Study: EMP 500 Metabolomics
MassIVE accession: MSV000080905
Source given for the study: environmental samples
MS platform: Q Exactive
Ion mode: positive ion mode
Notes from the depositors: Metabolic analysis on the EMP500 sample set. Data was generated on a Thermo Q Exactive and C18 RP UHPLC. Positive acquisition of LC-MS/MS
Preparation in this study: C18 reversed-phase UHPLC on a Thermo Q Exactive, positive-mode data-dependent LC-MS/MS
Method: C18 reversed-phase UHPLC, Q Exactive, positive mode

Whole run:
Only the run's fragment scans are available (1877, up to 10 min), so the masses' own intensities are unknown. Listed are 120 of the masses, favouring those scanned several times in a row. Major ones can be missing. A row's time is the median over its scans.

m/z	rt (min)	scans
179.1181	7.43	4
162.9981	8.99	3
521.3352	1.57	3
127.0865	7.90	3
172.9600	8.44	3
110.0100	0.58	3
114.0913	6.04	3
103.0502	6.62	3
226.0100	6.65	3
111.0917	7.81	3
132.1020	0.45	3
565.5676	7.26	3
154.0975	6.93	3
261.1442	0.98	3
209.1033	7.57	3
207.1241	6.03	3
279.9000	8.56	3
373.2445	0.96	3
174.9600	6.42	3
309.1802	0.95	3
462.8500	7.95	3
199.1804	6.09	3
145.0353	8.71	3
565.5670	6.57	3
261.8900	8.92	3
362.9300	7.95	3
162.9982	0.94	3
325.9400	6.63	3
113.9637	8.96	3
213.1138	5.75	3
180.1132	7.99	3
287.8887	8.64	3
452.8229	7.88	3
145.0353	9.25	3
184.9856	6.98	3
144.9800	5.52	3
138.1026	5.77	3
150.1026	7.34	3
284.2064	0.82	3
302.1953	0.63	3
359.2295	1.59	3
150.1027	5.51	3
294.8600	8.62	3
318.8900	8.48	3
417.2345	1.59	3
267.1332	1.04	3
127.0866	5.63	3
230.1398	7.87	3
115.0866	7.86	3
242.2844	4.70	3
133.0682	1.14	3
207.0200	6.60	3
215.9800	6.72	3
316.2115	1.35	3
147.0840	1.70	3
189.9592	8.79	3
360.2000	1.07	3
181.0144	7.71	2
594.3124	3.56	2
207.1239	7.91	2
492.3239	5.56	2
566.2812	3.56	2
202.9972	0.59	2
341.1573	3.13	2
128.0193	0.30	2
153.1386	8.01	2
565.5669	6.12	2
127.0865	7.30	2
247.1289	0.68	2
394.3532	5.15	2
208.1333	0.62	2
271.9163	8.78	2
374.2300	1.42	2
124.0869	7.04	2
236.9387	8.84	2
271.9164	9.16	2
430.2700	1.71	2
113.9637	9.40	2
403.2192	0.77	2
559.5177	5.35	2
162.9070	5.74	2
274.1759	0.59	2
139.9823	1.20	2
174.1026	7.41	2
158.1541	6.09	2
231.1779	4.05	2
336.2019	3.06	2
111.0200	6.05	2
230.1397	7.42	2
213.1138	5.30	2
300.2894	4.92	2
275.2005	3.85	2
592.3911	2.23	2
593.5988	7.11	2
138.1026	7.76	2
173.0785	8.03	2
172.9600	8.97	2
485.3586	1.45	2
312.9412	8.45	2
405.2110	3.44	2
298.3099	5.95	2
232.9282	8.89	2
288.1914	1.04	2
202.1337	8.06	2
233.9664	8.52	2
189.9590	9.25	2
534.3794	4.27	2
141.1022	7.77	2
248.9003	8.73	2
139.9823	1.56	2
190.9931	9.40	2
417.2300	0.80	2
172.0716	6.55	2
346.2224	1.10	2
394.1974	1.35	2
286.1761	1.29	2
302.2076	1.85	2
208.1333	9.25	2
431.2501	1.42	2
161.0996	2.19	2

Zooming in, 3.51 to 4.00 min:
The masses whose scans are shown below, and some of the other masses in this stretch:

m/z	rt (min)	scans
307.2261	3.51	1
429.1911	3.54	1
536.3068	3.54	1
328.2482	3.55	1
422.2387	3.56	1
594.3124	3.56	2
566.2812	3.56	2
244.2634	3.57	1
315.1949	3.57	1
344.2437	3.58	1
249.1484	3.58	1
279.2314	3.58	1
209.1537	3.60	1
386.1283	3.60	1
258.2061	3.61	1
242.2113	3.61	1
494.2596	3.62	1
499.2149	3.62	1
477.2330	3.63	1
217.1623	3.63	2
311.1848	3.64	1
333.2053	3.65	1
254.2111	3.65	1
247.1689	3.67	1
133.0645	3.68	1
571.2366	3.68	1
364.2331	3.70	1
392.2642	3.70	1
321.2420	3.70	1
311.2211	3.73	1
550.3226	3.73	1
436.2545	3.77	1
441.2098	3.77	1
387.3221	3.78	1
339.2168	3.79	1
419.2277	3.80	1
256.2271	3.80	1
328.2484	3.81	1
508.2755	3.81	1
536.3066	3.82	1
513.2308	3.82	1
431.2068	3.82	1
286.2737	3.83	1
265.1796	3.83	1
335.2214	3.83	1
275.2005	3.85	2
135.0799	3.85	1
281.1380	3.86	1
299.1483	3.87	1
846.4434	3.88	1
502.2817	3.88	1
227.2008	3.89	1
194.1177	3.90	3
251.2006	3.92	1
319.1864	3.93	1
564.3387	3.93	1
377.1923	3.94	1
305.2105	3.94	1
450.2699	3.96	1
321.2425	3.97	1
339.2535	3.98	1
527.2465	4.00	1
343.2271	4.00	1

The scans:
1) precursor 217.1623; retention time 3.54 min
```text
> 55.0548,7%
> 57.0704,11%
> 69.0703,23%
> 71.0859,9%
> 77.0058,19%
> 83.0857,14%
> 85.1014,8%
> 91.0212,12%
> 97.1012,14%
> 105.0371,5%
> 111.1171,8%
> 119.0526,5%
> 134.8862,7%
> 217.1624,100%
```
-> C12H25OS+; most likely C12H24OS as [M+H]+. No structure assigned.
Structure candidates for C12H24OS [M+H]+, most likely first:
  CCCCCCCCCCCC=S=O (in silico) 10%
  not listed 90%
Annotated peaks:
  217.1624 precursor
  119.0526 C5H11OS+
  111.1171 C8H15+
  105.0371 C4H9OS+
  97.1012 C7H13+
  91.0212 C3H7OS+
  85.1014 C6H13+
  83.0857 C6H11+
  77.0058 C2H5OS+
  71.0859 C5H11+
  69.0703 C5H9+
  57.0704 C4H9+
  55.0548 C4H7+

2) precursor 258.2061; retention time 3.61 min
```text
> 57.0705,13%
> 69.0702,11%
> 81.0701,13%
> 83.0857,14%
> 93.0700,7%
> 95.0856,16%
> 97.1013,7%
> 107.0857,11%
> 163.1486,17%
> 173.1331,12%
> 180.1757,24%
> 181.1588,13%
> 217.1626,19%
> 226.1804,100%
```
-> C14H28NO3+; most likely C14H27NO3 as [M+H]+. No structure assigned.
Annotated peaks:
  226.1804 C13H24NO2+
  181.1588 C12H21O+
  180.1757 C12H22N+
  173.1331 C13H17+
  163.1486 C12H19+
  107.0857 C8H11+
  97.1013 C7H13+
  95.0856 C7H11+
  93.0700 C7H9+
  83.0857 C6H11+
  81.0701 C6H9+
  69.0702 C5H9+
  57.0705 C4H9+

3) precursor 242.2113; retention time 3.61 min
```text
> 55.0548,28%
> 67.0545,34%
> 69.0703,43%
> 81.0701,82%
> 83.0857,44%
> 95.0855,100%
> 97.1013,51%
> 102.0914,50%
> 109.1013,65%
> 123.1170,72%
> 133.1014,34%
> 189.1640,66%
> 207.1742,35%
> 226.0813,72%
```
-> Ion formula C14H28NO2+; adduct and structure open.
Annotated peaks:
  207.1742 C14H23O+
  189.1640 C14H21+
  133.1014 C10H13+
  123.1170 C9H15+
  109.1013 C8H13+
  97.1013 C7H13+
  95.0855 C7H11+
  83.0857 C6H11+
  81.0701 C6H9+
  69.0703 C5H9+
  67.0545 C5H7+
  55.0548 C4H7+

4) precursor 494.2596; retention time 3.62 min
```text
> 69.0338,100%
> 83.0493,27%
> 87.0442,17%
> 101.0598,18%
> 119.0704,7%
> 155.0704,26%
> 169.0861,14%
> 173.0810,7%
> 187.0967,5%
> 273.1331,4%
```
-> C22H40NO11+; most likely C22H36O11 as [M+NH4]+. No structure assigned.
Annotated peaks:
  273.1331 C13H21O6+
  187.0967 C9H15O4+
  173.0810 C8H13O4+
  169.0861 C9H13O3+
  155.0704 C8H11O3+
  119.0704 C5H11O3+
  101.0598 C5H9O2+
  87.0442 C4H7O2+
  83.0493 C5H7O+
  69.0338 C4H5O+

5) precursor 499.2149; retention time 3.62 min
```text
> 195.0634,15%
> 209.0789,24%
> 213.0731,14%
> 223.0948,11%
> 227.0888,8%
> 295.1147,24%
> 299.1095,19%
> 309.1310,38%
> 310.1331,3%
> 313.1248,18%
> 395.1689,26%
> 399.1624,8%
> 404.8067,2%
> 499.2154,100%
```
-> Elutes with scan 4, and together they fit one molecule, C22H36O11, as [M+NH4]+ there and [M+Na]+ here. So this ion is probably C22H36NaO11+.
Annotated peaks:
  499.2154 precursor
  399.1624 C17H28NaO9+
  313.1248 C13H22NaO7+
  309.1310 C14H22NaO6+
  299.1095 C12H20NaO7+
  295.1147 C13H20NaO6+
  227.0888 C9H16NaO5+
  223.0948 C10H16NaO4+
  213.0731 C8H14NaO5+
  209.0789 C9H14NaO4+
  195.0634 C8H12NaO4+

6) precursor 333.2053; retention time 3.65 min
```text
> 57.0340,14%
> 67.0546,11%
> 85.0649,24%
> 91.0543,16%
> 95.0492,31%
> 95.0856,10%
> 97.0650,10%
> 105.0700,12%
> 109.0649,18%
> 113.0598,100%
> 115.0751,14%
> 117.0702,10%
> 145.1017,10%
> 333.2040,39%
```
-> C20H29O4+; most likely C20H28O4 as [M+H]+. No structure assigned.
Annotated peaks:
  333.2040 precursor
  145.1017 C11H13+
  117.0702 C9H9+
  115.0751 C6H11O2+
  113.0598 C6H9O2+
  109.0649 C7H9O+
  105.0700 C8H9+
  97.0650 C6H9O+
  95.0856 C7H11+
  95.0492 C6H7O+
  91.0543 C7H7+
  85.0649 C5H9O+
  67.0546 C5H7+
  57.0340 C3H5O+

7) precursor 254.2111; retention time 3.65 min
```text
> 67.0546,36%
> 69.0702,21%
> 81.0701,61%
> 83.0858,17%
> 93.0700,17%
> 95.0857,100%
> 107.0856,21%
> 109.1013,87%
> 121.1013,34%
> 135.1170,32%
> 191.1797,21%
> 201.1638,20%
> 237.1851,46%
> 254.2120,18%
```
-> Ion formula C15H28NO2+; adduct and structure open.
Annotated peaks:
  254.2120 precursor
  237.1851 C15H25O2+
  201.1638 C15H21+
  191.1797 C14H23+
  135.1170 C10H15+
  121.1013 C9H13+
  109.1013 C8H13+
  107.0856 C8H11+
  95.0857 C7H11+
  93.0700 C7H9+
  83.0858 C6H11+
  81.0701 C6H9+
  69.0702 C5H9+
  67.0546 C5H7+

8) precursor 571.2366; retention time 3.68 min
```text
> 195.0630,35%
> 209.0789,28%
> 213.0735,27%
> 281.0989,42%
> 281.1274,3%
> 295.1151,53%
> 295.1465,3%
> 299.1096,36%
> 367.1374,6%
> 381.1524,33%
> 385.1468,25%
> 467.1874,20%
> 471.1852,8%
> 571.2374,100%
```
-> C25H40NaO13+; most likely C25H40O13 as [M+Na]+. No structure assigned.
Structure candidates for C25H40O13 [M+Na]+, most likely first:
  COC(=O)CC(C)OC(=O)CC(C)OC(=O)CC(C)OC(=O)CC(C)OC(=O)CC(C)OC(=O)CC(C)O (in silico) 18%
  CCC(O)C(=O)OC(CC)C(=O)OC(CC)C(=O)OC(CC)C(=O)OC(CC)C(=O)OC(CC)C(=O)OC 4%
  not listed 78%
Annotated peaks:
  571.2374 precursor
  467.1874 C21H32NaO10+
  385.1468 C16H26NaO9+
  381.1524 C17H26NaO8+
  299.1096 C12H20NaO7+
  295.1151 C13H20NaO6+
  281.0989 C12H18NaO6+
  213.0735 C8H14NaO5+
  209.0789 C9H14NaO4+
  195.0630 C8H12NaO4+

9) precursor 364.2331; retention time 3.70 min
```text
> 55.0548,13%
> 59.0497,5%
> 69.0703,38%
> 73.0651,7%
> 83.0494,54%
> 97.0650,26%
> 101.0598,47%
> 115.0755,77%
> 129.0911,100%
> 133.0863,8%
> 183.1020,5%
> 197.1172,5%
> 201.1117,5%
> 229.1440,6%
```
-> C17H34NO7+; most likely C17H30O7 as [M+NH4]+. No structure assigned.
Annotated peaks:
  229.1440 C12H21O4+
  201.1117 C10H17O4+
  197.1172 C11H17O3+
  183.1020 C10H15O3+
  133.0863 C6H13O3+
  129.0911 C7H13O2+
  115.0755 C6H11O2+
  101.0598 C5H9O2+
  97.0650 C6H9O+
  83.0494 C5H7O+
  73.0651 C4H9O+
  69.0703 C5H9+
  59.0497 C3H7O+
  55.0548 C4H7+

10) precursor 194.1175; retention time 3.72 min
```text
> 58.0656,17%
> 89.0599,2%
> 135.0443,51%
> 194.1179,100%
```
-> C11H16NO2+; most likely C11H16NO2 as [M]+. No structure assigned.
Structure candidates for C11H16NO2 [M]+, most likely first:
  (4-carboxyphenyl)methyl-trimethylazanium, C[N+](C)(C)Cc1ccc(C(=O)O)cc1 57%
  (3-carboxyphenyl)methyl-trimethylazanium, C[N+](C)(C)Cc1cccc(C(=O)O)c1 6%
  not listed 37%
Annotated peaks:
  194.1179 precursor
  135.0443 C8H7O2+
  58.0656 C3H8N+

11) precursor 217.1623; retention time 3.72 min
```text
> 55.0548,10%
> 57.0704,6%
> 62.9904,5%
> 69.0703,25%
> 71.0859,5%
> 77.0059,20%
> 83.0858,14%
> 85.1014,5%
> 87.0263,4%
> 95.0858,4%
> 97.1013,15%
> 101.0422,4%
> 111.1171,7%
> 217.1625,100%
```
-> C12H25OS+; most likely C12H24OS as [M+H]+. No structure assigned.
Structure candidates for C12H24OS [M+H]+, most likely first:
  CCCCCCCCCCCC=S=O (in silico) 10%
  not listed 90%
Annotated peaks:
  217.1625 precursor
  111.1171 C8H15+
  101.0422 C5H9S+
  97.1013 C7H13+
  95.0858 C7H11+
  87.0263 C4H7S+
  85.1014 C6H13+
  83.0858 C6H11+
  77.0059 C2H5OS+
  71.0859 C5H11+
  69.0703 C5H9+
  62.9904 CH3OS+
  57.0704 C4H9+
  55.0548 C4H7+

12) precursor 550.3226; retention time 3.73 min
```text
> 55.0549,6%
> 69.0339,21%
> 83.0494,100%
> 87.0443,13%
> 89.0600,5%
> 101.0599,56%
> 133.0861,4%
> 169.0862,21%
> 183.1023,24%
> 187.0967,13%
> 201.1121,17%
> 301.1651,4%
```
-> C26H48NO11+; most likely C26H44O11 as [M+NH4]+. No structure assigned. Likely class: Carboxylic acids and derivatives.
Annotated peaks:
  301.1651 C15H25O6+
  201.1121 C10H17O4+
  187.0967 C9H15O4+
  183.1023 C10H15O3+
  169.0862 C9H13O3+
  133.0861 C6H13O3+
  101.0599 C5H9O2+
  89.0600 C4H9O2+
  87.0443 C4H7O2+
  83.0494 C5H7O+
  69.0339 C4H5O+
  55.0549 C4H7+

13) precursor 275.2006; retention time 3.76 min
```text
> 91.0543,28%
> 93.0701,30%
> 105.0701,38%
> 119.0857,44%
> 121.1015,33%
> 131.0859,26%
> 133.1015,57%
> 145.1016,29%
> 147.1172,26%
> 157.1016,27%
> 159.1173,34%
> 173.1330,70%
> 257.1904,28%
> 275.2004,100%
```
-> Ion formula C18H27O2+; adduct and structure open.
Annotated peaks:
  275.2004 precursor
  257.1904 C18H25O+
  173.1330 C13H17+
  159.1173 C12H15+
  157.1016 C12H13+
  147.1172 C11H15+
  145.1016 C11H13+
  133.1015 C10H13+
  131.0859 C10H11+
  121.1015 C9H13+
  119.0857 C9H11+
  105.0701 C8H9+
  93.0701 C7H9+
  91.0543 C7H7+

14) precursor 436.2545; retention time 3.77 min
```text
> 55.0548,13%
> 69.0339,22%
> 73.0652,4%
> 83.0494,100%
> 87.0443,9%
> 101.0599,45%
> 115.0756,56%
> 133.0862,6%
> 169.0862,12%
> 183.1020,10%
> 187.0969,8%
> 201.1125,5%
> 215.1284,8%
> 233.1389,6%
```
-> C20H38NO9+; most likely C20H34O9 as [M+NH4]+. No structure assigned.
Annotated peaks:
  233.1389 C11H21O5+
  215.1284 C11H19O4+
  201.1125 C10H17O4+
  187.0969 C9H15O4+
  183.1020 C10H15O3+
  169.0862 C9H13O3+
  133.0862 C6H13O3+
  115.0756 C6H11O2+
  101.0599 C5H9O2+
  87.0443 C4H7O2+
  83.0494 C5H7O+
  73.0652 C4H9O+
  69.0339 C4H5O+
  55.0548 C4H7+

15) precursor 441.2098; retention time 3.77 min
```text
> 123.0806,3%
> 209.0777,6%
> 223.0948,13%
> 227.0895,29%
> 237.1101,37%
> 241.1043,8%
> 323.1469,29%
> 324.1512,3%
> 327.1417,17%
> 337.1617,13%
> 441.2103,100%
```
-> Elutes with scan 14, and the two masses fit one molecule, C20H34O9, as [M+NH4]+ there and [M+Na]+ here. The ion is then C20H34NaO9+.
Annotated peaks:
  441.2103 precursor
  337.1617 C16H26NaO6+
  327.1417 C14H24NaO7+
  323.1469 C15H24NaO6+
  241.1043 C10H18NaO5+
  237.1101 C11H18NaO4+
  227.0895 C9H16NaO5+
  223.0948 C10H16NaO4+
  209.0777 C9H14NaO4+
  123.0806 C8H11O+

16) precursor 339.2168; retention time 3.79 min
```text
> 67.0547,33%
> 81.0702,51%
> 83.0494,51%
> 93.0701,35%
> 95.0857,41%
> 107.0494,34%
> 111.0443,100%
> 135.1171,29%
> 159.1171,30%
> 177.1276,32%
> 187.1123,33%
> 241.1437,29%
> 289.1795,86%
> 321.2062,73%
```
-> Ion formula C19H31O5+; adduct and structure open.
Annotated peaks:
  321.2062 C19H29O4+
  289.1795 C18H25O3+
  241.1437 C13H21O4+
  177.1276 C12H17O+
  159.1171 C12H15+
  135.1171 C10H15+
  111.0443 C6H7O2+
  107.0494 C7H7O+
  95.0857 C7H11+
  93.0701 C7H9+
  83.0494 C5H7O+
  81.0702 C6H9+
  67.0547 C5H7+

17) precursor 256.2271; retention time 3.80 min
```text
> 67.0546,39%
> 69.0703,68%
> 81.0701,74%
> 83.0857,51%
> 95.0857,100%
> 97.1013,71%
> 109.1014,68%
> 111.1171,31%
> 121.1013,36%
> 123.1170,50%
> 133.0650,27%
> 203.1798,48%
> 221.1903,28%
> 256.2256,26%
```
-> Ion formula C15H30NO2+; adduct and structure open.
Annotated peaks:
  256.2256 precursor
  221.1903 C15H25O+
  203.1798 C15H23+
  123.1170 C9H15+
  121.1013 C9H13+
  111.1171 C8H15+
  109.1014 C8H13+
  97.1013 C7H13+
  95.0857 C7H11+
  83.0857 C6H11+
  81.0701 C6H9+
  69.0703 C5H9+
  67.0546 C5H7+

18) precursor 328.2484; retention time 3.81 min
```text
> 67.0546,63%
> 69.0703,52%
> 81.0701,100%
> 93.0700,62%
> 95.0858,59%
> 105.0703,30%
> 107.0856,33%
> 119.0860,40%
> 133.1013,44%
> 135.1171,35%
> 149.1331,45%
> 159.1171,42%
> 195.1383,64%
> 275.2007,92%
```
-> Ion formula C18H34NO4+; adduct and structure open.
Annotated peaks:
  275.2007 C18H27O2+
  195.1383 C12H19O2+
  159.1171 C12H15+
  149.1331 C11H17+
  135.1171 C10H15+
  133.1013 C10H13+
  119.0860 C9H11+
  107.0856 C8H11+
  105.0703 C8H9+
  95.0858 C7H11+
  93.0700 C7H9+
  81.0701 C6H9+
  69.0703 C5H9+
  67.0546 C5H7+

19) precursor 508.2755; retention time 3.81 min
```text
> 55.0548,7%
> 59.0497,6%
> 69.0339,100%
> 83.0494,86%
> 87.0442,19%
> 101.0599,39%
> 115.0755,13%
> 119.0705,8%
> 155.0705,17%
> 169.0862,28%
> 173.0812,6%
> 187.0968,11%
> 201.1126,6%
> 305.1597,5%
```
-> C23H42NO11+; most likely C23H38O11 as [M+NH4]+. No structure assigned.
Annotated peaks:
  305.1597 C14H25O7+
  201.1126 C10H17O4+
  187.0968 C9H15O4+
  173.0812 C8H13O4+
  169.0862 C9H13O3+
  155.0705 C8H11O3+
  119.0705 C5H11O3+
  115.0755 C6H11O2+
  101.0599 C5H9O2+
  87.0442 C4H7O2+
  83.0494 C5H7O+
  69.0339 C4H5O+
  59.0497 C3H7O+
  55.0548 C4H7+

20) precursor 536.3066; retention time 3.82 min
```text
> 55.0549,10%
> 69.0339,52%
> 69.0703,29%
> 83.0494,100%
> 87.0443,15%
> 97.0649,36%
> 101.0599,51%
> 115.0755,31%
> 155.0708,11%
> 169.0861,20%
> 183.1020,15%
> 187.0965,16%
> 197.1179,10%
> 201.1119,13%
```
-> C25H46NO11+; most likely C25H42O11 as [M+NH4]+. No structure assigned. Likely class: Carboxylic acids and derivatives.
Annotated peaks:
  201.1119 C10H17O4+
  197.1179 C11H17O3+
  187.0965 C9H15O4+
  183.1020 C10H15O3+
  169.0861 C9H13O3+
  155.0708 C8H11O3+
  115.0755 C6H11O2+
  101.0599 C5H9O2+
  97.0649 C6H9O+
  87.0443 C4H7O2+
  83.0494 C5H7O+
  69.0703 C5H9+
  69.0339 C4H5O+
  55.0549 C4H7+

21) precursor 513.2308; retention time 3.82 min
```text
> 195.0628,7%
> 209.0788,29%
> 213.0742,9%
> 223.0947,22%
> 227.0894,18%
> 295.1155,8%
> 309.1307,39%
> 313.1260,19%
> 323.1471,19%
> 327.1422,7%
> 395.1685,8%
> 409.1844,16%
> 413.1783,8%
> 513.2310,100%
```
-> Comes out with scan 19, and the two masses fit one molecule, C23H38O11, as [M+NH4]+ there and [M+Na]+ here. That would make the ion C23H38NaO11+.
Annotated peaks:
  513.2310 precursor
  413.1783 C18H30NaO9+
  327.1422 C14H24NaO7+
  323.1471 C15H24NaO6+
  313.1260 C13H22NaO7+
  309.1307 C14H22NaO6+
  295.1155 C13H20NaO6+
  227.0894 C9H16NaO5+
  223.0947 C10H16NaO4+
  213.0742 C8H14NaO5+
  209.0788 C9H14NaO4+
  195.0628 C8H12NaO4+

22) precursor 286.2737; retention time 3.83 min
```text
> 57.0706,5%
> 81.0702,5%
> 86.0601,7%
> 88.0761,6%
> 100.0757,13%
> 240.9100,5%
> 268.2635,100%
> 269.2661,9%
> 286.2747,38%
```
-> Ion formula C17H36NO2+; adduct and structure open.
Annotated peaks:
  286.2747 precursor
  268.2635 C17H34NO+
  100.0757 C5H10NO+
  88.0761 C4H10NO+
  86.0601 C4H8NO+
  81.0702 C6H9+
  57.0706 C4H9+

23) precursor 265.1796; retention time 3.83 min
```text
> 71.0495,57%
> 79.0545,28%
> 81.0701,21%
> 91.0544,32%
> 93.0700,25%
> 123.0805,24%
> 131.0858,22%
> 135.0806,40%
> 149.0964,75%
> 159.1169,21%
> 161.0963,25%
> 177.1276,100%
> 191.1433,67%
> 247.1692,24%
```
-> Ion formula C16H25O3+; adduct and structure open.
Annotated peaks:
  247.1692 C16H23O2+
  191.1433 C13H19O+
  177.1276 C12H17O+
  161.0963 C11H13O+
  159.1169 C12H15+
  149.0964 C10H13O+
  135.0806 C9H11O+
  131.0858 C10H11+
  123.0805 C8H11O+
  93.0700 C7H9+
  91.0544 C7H7+
  81.0701 C6H9+
  79.0545 C6H7+
  71.0495 C4H7O+

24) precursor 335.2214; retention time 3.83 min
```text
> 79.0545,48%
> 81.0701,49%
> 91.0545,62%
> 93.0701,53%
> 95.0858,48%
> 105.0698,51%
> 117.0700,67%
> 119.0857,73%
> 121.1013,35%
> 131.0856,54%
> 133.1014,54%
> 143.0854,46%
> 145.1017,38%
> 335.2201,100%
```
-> C20H31O4+; most likely C20H30O4 as [M+H]+. No structure assigned.
Annotated peaks:
  335.2201 precursor
  145.1017 C11H13+
  143.0854 C11H11+
  133.1014 C10H13+
  131.0856 C10H11+
  121.1013 C9H13+
  119.0857 C9H11+
  117.0700 C9H9+
  105.0698 C8H9+
  95.0858 C7H11+
  93.0701 C7H9+
  91.0545 C7H7+
  81.0701 C6H9+
  79.0545 C6H7+

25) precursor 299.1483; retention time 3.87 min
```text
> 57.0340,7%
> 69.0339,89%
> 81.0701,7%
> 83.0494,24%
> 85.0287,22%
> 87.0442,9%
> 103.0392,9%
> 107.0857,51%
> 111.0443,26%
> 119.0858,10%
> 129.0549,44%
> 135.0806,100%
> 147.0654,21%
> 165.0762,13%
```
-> C15H23O6+; most likely C15H22O6 as [M+H]+. No structure assigned.
Structure candidates for C15H22O6 [M+H]+, most likely first:
  Cc1ccc(C2OCC(O)C(C(O)C(O)CO)O2)cc1C 14%
  Cc1ccc(C2OC(CO)C(O)C(C(O)CO)O2)cc1C 11%
  Cc1ccc(C2OCC(O)C(C(O)C(O)CO)O2)c(C)c1 5%
  not listed 70%
Annotated peaks:
  165.0762 C6H13O5+
  147.0654 C6H11O4+
  135.0806 C9H11O+
  129.0549 C6H9O3+
  119.0858 C9H11+
  111.0443 C6H7O2+
  107.0857 C8H11+
  103.0392 C4H7O3+
  87.0442 C4H7O2+
  85.0287 C4H5O2+
  83.0494 C5H7O+
  81.0701 C6H9+
  69.0339 C4H5O+
  57.0340 C3H5O+

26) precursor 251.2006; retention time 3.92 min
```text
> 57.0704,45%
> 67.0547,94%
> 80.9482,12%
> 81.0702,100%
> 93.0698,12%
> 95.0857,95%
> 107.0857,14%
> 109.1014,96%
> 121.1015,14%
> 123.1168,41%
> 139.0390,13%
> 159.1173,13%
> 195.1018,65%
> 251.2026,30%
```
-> Ion formula C16H27O2+; adduct and structure open.
Annotated peaks:
  251.2026 precursor
  123.1168 C9H15+
  121.1015 C9H13+
  109.1014 C8H13+
  107.0857 C8H11+
  95.0857 C7H11+
  93.0698 C7H9+
  81.0702 C6H9+
  67.0547 C5H7+
  57.0704 C4H9+

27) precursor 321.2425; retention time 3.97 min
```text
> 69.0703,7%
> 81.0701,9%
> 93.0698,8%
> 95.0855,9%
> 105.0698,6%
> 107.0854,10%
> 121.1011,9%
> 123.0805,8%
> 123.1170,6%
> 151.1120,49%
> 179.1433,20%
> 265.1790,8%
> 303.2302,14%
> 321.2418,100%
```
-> Level 3: related to FA 18:4, with +C2H4O (+44.0262 Da). 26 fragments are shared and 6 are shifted. That gives C20H32O3 ([M+H]+). The scaffold is a hypothesis.
Annotated peaks:
  321.2418 precursor
  265.1790 C16H25O3+
  179.1433 C12H19O+
  151.1120 C10H15O+
  123.1170 C9H15+
  123.0805 C8H11O+
  121.1011 C9H13+
  107.0854 C8H11+
  105.0698 C8H9+
  95.0855 C7H11+
  93.0698 C7H9+
  81.0701 C6H9+
  69.0703 C5H9+

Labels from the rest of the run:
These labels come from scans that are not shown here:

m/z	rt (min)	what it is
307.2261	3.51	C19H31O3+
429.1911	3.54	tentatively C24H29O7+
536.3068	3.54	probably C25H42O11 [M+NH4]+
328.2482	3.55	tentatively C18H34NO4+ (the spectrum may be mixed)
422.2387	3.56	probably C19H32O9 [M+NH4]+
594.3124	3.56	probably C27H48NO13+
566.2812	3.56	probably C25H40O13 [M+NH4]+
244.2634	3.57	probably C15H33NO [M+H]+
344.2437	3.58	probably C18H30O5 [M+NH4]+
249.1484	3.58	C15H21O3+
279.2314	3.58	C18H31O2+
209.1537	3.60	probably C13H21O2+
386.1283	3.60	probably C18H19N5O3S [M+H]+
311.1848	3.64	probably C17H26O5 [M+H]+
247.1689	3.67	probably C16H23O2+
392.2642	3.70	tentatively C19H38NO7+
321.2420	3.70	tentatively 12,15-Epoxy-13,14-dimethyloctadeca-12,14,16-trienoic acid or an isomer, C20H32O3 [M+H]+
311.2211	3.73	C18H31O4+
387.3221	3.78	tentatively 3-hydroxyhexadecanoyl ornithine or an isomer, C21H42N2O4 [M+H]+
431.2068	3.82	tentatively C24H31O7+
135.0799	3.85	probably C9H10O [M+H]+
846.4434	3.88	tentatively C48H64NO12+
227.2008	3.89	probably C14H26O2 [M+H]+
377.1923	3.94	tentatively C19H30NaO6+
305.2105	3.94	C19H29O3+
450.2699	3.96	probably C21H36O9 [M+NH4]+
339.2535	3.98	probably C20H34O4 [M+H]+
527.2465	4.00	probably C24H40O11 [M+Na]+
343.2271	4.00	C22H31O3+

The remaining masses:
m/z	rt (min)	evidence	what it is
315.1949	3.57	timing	probably [M+H-H2O]+ of the molecule that gives 333.2053 (C20H28O4)
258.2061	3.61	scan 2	probably C14H27NO3 [M+H]+
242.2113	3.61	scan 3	C14H28NO2+
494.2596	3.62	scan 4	probably C22H36O11 [M+NH4]+
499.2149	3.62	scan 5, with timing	probably [M+Na]+ of the molecule that gives 494.2596 (C22H36O11)
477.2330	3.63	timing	probably [M+H]+ of the molecule that gives 494.2596 (C22H36O11)
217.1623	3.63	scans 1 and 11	probably C12H24OS [M+H]+
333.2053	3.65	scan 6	probably C20H28O4 [M+H]+
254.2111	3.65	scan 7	C15H28NO2+
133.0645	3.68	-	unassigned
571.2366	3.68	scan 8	probably C25H40O13 [M+Na]+
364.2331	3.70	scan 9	probably C17H30O7 [M+NH4]+
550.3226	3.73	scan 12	probably C26H44O11 [M+NH4]+
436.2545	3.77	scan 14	probably C20H34O9 [M+NH4]+
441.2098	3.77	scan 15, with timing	probably [M+Na]+ of the molecule that gives 436.2545 (C20H34O9)
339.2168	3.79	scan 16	C19H31O5+
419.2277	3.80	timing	probably [M+H]+ of the molecule that gives 436.2545 (C20H34O9)
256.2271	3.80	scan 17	C15H30NO2+
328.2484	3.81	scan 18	C18H34NO4+
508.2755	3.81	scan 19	probably C23H38O11 [M+NH4]+
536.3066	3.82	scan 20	probably C25H42O11 [M+NH4]+
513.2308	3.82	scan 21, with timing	probably [M+Na]+ of the molecule that gives 508.2755 (C23H38O11)
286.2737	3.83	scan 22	C17H36NO2+
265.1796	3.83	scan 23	C16H25O3+
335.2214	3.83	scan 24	probably C20H30O4 [M+H]+
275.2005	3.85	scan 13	C18H27O2+
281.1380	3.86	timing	probably [M+H-H2O]+ of the molecule that gives 299.1483 (C15H22O6)
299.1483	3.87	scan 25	probably C15H22O6 [M+H]+
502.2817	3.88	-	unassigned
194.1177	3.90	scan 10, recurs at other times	probably C11H16NO2 [M]+ (perhaps background, or a peak's tail)
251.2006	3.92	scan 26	C16H27O2+
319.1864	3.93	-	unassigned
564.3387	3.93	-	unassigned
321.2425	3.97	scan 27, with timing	probably [M+H-H2O]+ of the molecule that gives 339.2535 (C20H34O4)

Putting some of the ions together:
- At 3.62 min, 3 masses probably come from one molecule, C22H36O11: 494.2596 [M+NH4]+, 477.2330 [M+H]+ and 499.2149 [M+Na]+.
- At 3.65 min, 2 masses probably come from one molecule, C20H28O4: 333.2053 [M+H]+ and 315.1949 [M+H-H2O]+.
- At 3.77 min, 3 masses probably come from one molecule, C20H34O9: 436.2545 [M+NH4]+, 419.2277 [M+H]+ and 441.2098 [M+Na]+.
- At 3.81 min, 2 masses probably come from one molecule, C23H38O11: 508.2755 [M+NH4]+ and 513.2308 [M+Na]+.
- At 3.87 min, 2 masses probably come from one molecule, C15H22O6: 299.1483 [M+H]+ and 281.1380 [M+H-H2O]+.
- At 3.98 min, 2 masses probably come from one molecule, C20H34O4: 339.2535 [M+H]+ and 321.2425 [M+H-H2O]+.